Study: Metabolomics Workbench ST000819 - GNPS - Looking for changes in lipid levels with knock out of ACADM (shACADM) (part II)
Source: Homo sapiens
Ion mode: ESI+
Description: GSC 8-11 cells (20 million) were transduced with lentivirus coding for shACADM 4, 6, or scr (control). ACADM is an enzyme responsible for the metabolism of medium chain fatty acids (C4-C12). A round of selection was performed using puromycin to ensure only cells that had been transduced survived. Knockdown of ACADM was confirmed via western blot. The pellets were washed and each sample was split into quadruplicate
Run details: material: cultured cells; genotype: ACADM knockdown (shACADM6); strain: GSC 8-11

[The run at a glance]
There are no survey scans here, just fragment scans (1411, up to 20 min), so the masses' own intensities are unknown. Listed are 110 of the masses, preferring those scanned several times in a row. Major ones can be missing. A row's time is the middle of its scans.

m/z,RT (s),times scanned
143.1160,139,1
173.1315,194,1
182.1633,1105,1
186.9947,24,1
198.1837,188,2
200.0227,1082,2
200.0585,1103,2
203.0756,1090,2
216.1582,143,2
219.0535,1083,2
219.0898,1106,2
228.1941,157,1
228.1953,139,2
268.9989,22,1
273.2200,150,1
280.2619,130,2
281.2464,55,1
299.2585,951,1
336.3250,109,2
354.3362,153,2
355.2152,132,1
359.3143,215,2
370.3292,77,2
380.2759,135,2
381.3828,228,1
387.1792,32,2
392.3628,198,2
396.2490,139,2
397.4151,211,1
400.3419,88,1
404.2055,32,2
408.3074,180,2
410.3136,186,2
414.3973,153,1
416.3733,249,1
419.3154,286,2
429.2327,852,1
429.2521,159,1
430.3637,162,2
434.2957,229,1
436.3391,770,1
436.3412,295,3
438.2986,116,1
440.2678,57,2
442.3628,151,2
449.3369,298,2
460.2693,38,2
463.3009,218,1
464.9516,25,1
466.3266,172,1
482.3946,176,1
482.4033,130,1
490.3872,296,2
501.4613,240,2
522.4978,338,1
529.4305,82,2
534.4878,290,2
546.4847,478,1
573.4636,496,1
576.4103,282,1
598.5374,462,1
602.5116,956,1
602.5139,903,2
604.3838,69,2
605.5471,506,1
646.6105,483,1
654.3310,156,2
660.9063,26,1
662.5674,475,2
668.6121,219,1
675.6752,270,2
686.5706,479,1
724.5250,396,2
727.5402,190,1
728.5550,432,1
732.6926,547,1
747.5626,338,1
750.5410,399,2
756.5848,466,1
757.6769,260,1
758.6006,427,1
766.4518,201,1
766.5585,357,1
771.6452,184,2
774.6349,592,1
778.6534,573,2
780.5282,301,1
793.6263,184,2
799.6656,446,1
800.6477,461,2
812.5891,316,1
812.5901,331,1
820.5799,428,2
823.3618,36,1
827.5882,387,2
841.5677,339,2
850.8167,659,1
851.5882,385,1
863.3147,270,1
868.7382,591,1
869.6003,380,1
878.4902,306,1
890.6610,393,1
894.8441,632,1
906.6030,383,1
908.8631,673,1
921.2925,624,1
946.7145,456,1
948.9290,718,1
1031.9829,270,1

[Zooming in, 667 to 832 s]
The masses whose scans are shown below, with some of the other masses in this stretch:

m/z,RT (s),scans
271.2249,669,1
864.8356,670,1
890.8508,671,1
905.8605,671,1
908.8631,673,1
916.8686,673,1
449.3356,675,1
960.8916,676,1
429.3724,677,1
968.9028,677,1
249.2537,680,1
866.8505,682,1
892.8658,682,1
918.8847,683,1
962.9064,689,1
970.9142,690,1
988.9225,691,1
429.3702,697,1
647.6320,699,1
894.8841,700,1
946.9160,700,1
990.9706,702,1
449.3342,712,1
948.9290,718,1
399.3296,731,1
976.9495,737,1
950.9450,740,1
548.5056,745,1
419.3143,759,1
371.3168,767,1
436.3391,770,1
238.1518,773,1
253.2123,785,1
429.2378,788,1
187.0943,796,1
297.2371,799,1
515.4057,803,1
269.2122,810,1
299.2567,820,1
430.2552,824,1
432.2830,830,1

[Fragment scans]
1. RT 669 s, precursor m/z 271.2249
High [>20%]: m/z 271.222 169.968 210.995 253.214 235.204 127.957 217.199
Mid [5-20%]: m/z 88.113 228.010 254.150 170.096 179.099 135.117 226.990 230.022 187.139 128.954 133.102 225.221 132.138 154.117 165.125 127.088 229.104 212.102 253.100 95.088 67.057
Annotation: Precursor loses H2O to 253.214, 2 H2O to 235.204, CH2O2 to 225.221.

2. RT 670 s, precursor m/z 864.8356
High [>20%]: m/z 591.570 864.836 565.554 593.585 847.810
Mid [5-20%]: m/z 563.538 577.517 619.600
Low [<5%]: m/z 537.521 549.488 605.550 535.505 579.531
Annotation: Tentative composition C55H110NO5+.
Fragment ions: 864.836 precursor; 847.810 C55H107O5+; 619.600 C41H79O3+; 593.585 C39H77O3+; 591.570 C39H75O3+; 565.554 C37H73O3+; 563.538 C37H71O3+; 537.521 C35H69O3+

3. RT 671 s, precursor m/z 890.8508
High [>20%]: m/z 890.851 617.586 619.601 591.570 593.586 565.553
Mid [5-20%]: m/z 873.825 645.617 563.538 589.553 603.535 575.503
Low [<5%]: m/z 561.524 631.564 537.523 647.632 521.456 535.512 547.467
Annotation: Tentative composition C57H112NO5+.
Fragment ions: 890.851 precursor; 873.825 C57H109O5+; 647.632 C43H83O3+; 645.617 C43H81O3+; 619.601 C41H79O3+; 617.586 C41H77O3+; 593.586 C39H77O3+; 591.570 C39H75O3+; 589.553 C39H73O3+; 565.553 C37H73O3+; 563.538 C37H71O3+; 561.524 C37H69O3+; 537.523 C35H69O3+

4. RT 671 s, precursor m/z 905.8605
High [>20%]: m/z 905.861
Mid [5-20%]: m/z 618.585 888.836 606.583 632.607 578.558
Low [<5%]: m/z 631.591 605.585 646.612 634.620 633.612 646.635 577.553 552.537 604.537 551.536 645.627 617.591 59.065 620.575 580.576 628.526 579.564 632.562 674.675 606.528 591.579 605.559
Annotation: The ion is C57H113N2O5+. Another ion of the same compound would help confirm this.
Fragment ions: 905.861 precursor; 888.836 C57H110NO5+; 674.675 C45H88NO2+; 646.612 C42H80NO3+; 645.627 C42H81N2O2+; 631.591 C41H77NO3+•; 618.585 C40H76NO3+; 606.583 C39H76NO3+; 606.528 C37H70N2O4+•; 605.585 C40H77O3+; 605.559 C38H73N2O3+; 604.537 C39H72O4+•; 591.579 C38H75N2O2+; 577.553 C38H73O3+; 552.537 C35H70NO3+; 551.536 C36H71O3+

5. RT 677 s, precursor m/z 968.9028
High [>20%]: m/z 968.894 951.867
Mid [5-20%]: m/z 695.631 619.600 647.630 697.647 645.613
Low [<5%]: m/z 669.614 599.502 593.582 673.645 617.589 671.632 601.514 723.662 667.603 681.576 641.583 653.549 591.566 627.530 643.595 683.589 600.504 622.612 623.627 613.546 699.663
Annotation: Tentative composition C63H118NO5+.
Fragment ions: 968.894 precursor; 951.867 C63H115O5+; 723.662 C49H87O3+; 697.647 C47H85O3+; 695.631 C47H83O3+; 673.645 C45H85O3+; 671.632 C45H83O3+; 669.614 C45H81O3+; 667.603 C45H79O3+; 647.630 C43H83O3+; 645.613 C43H81O3+; 641.583 C43H77O3+; 627.530 C41H71O4+; 619.600 C41H79O3+; 617.589 C41H77O3+; 601.514 C39H69O4+; 599.502 C39H67O4+; 593.582 C39H77O3+; 591.566 C39H75O3+

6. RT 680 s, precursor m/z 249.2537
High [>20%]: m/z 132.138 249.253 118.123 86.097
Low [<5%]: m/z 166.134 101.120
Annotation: Fragments with one fitting formula: 132.138 C7H18NO+, 118.123 C6H16NO+.

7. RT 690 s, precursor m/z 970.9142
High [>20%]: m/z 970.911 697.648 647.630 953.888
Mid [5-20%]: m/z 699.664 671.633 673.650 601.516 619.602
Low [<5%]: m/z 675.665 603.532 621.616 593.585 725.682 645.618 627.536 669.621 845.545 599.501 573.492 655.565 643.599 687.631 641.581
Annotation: Tentative composition C63H120NO5+.
Fragment ions: 970.911 precursor; 953.888 C63H117O5+; 725.682 C49H89O3+; 699.664 C47H87O3+; 697.648 C47H85O3+; 675.665 C45H87O3+; 673.650 C45H85O3+; 671.633 C45H83O3+; 647.630 C43H83O3+; 645.618 C43H81O3+; 621.616 C41H81O3+; 619.602 C41H79O3+; 603.532 C39H71O4+; 601.516 C39H69O4+; 593.585 C39H77O3+

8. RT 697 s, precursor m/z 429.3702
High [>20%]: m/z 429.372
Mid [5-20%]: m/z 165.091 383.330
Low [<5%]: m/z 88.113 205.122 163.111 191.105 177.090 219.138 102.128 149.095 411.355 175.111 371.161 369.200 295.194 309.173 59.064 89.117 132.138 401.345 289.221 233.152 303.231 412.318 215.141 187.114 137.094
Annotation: Tentative composition C29H49O2+. The call may need more than this one scan.
Structure candidates for C29H48O2 [M+H]+, most likely first: CCC(CCC(C)C1CCC2C3C(=O)C=C4CC(O)CCC4(C)C3CCC12C)C(C)C: 0.22; Stigmastane-3,6-dione, CCC(CCC(C)C1CCC2C3CC(=O)C4CC(=O)CCC4(C)C3CCC12C)C(C)C: 0.03; CCC(CCC(C)C1CCC2C3C(C=O)=C4CC(O)CCC4(C)C3CCC12C)C(C)C: 0.03; other: 0.72
Fragment ions: 429.372 precursor; 383.330 C27H43O+; 219.138 C14H19O2+; 205.122 C13H17O2+; 177.090 C11H13O2+; 175.111 C12H15O+; 165.091 C10H13O2+; 163.111 C11H15O+; 149.095 C10H13O+

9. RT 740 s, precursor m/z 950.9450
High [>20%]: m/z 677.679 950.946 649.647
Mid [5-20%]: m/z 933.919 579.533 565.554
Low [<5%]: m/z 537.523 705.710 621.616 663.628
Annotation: Tentative composition C61H124NO5+.
Fragment ions: 950.946 precursor; 933.919 C61H121O5+; 677.679 C45H89O3+; 649.647 C43H85O3+; 565.554 C37H73O3+

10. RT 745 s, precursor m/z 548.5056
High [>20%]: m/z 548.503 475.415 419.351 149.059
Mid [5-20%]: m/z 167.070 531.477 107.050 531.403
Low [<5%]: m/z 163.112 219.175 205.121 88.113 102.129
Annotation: Likely Irganox 1076, CCCCCCCCCCCCCCCCCCOC(=O)CCc1cc(C(C)(C)C)c(O)c(C(C)(C)C)c1 or a close isomer (C35H62O3, [M+NH4]+). Class: Fatty Acyls.
Structure candidates for C35H62O3 [M+NH4]+, most likely first: Irganox 1076, CCCCCCCCCCCCCCCCCCOC(=O)CCc1cc(C(C)(C)C)c(O)c(C(C)(C)C)c1: 0.41; other: 0.59
Fragment ions: 548.503 precursor; 531.477 C35H63O3+; 475.415 C31H55O3+; 419.351 C27H47O3+; 167.070 C9H11O3+; 163.112 C11H15O+; 149.059 C9H9O2+; 107.050 C7H7O+

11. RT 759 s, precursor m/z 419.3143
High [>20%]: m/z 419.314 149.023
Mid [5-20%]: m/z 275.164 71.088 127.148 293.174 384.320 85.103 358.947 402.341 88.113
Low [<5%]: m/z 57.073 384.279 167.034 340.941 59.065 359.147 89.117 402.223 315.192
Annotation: Tentatively Diisononyl phthalate, CC(C)CCCCCCOC(=O)c1ccccc1C(=O)OCCCCCCC(C)C or a related isomer (C26H42O4, [M+H]+). The call may need more than this one scan.
Structure candidates for C26H42O4 [M+H]+, most likely first: Diisononyl phthalate, CC(C)CCCCCCOC(=O)c1ccccc1C(=O)OCCCCCCC(C)C: 0.40; Bis(3,5,5-trimethylhexyl) phthalate, CC(CCOC(=O)c1ccccc1C(=O)OCCC(C)CC(C)(C)C)CC(C)(C)C: 0.06; other: 0.54
Fragment ions: 419.314 precursor; 293.174 C17H25O4+; 275.164 C17H23O3+; 167.034 C8H7O4+; 149.023 C8H5O3+; 127.148 C9H19+

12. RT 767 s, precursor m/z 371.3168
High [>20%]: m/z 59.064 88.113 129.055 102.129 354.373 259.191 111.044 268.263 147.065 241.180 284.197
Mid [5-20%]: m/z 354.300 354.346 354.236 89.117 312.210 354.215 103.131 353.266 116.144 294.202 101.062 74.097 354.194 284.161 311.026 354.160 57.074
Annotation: Tentative composition C22H43O4+.

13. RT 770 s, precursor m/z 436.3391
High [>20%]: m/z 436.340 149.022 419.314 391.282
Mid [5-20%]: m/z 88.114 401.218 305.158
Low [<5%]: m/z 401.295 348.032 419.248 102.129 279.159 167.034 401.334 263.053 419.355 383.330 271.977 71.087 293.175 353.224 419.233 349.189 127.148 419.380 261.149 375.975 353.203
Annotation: Precursor loses NH3 to 419.314, C2H7N to 391.282. Fragments with one fitting formula: 127.148 C9H19+.

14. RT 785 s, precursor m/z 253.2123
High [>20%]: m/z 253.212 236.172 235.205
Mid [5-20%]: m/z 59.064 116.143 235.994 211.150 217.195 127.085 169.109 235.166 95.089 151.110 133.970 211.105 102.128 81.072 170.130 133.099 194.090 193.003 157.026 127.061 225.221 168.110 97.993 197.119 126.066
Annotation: Fragments with one fitting formula: 116.143 C7H18N+, 102.128 C6H16N+.

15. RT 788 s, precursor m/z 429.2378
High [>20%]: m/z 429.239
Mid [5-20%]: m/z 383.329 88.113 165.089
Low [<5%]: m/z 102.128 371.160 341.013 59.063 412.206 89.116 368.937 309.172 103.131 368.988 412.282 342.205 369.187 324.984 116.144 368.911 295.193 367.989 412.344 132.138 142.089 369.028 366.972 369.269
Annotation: Fragments with one fitting formula: 116.144 C7H18N+, 102.128 C6H16N+, 88.113 C5H14N+.

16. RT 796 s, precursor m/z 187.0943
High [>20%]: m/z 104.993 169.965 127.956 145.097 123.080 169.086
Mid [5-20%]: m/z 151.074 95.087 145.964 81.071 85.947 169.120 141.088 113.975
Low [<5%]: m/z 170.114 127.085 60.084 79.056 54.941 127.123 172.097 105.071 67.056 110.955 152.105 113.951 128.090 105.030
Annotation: Precursor loses 2 H2O to 151.074.

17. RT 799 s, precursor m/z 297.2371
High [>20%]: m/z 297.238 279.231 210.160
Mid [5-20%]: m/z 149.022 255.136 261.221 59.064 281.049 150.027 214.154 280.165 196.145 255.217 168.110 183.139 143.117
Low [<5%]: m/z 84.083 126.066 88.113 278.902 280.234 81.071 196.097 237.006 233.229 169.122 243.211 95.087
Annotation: Fragments with one fitting formula: 95.087 C7H11+, 88.113 C5H14N+.

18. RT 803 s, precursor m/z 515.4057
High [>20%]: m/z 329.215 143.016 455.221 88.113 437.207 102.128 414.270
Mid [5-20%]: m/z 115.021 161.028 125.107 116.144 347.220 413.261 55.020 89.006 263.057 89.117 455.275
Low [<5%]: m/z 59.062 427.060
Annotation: Fragments with one fitting formula: 125.107 C7H13N2+, 116.144 C7H18N+, 102.128 C6H16N+, 88.113 C5H14N+.

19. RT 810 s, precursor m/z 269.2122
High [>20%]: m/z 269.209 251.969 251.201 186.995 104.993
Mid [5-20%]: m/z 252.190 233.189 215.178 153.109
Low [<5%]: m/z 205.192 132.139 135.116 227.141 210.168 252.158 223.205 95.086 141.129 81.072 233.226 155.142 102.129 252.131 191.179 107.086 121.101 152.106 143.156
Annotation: Precursor loses H2O to 251.201. Fragments with one fitting formula: 135.116 C10H15+, 132.139 C7H18NO+.

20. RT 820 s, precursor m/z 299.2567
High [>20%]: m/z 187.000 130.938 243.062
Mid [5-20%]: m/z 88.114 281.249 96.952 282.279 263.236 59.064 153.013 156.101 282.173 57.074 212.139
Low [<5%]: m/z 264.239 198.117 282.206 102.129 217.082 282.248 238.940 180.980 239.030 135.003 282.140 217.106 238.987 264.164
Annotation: Tentative composition C18H35O3+. The call may need more than this one scan. Some main peaks are unassigned, so the spectrum may be mixed.

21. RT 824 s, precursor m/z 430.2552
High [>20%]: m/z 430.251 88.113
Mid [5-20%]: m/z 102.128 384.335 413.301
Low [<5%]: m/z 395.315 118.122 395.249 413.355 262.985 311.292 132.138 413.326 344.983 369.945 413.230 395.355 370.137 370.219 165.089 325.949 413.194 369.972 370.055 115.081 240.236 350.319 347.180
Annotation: Fragments with one fitting formula: 132.138 C7H18NO+, 118.122 C6H16NO+, 102.128 C6H16N+, 88.113 C5H14N+. Tentative formulas, best first: C20H36N3O7+, score 0.08.

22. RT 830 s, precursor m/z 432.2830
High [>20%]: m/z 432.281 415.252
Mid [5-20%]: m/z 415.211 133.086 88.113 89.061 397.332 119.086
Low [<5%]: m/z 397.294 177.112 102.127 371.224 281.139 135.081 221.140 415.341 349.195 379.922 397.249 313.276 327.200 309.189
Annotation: Fragments with one fitting formula: 119.086 C9H11+, 102.127 C6H16N+, 88.113 C5H14N+.

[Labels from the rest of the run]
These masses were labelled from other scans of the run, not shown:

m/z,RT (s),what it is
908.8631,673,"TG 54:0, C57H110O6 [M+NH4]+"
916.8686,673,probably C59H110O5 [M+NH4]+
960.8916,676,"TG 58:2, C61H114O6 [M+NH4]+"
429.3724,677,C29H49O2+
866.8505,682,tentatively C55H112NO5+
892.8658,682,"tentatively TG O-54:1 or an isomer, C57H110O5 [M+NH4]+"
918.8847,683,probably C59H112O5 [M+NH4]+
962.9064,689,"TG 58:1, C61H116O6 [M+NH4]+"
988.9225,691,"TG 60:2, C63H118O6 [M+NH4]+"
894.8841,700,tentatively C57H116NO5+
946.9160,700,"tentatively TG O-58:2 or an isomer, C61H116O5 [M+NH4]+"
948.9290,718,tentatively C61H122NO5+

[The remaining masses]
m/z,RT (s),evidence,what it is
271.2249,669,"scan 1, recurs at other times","unknown (perhaps background, or a peak's tail)"
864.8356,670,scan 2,tentatively C55H110NO5+
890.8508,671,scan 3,tentatively C57H112NO5+
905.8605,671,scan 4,probably C57H113N2O5+
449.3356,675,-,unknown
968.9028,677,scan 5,tentatively C63H118NO5+
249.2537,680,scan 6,unknown
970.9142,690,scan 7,tentatively C63H120NO5+
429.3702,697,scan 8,tentatively C29H49O2+
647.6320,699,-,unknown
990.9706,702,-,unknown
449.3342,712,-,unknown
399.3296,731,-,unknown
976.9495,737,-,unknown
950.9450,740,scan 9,tentatively C61H124NO5+
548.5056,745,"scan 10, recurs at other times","likely Irganox 1076 or an isomer, C35H62O3 [M+NH4]+, usually a lab contaminant (perhaps background, or a peak's tail)"
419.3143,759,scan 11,"tentatively Diisononyl phthalate or an isomer, C26H42O4 [M+H]+, usually a lab contaminant"
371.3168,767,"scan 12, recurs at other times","tentatively C22H43O4+ (perhaps background, or a peak's tail)"
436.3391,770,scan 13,unknown
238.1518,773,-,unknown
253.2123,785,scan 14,unknown
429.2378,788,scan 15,unknown
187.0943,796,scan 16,unknown
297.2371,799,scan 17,unknown
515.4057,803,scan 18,unknown
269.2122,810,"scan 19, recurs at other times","unknown (perhaps background, or a peak's tail)"
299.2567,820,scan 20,tentatively C18H35O3+ (the spectrum may be mixed)
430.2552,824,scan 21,unknown
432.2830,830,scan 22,unknown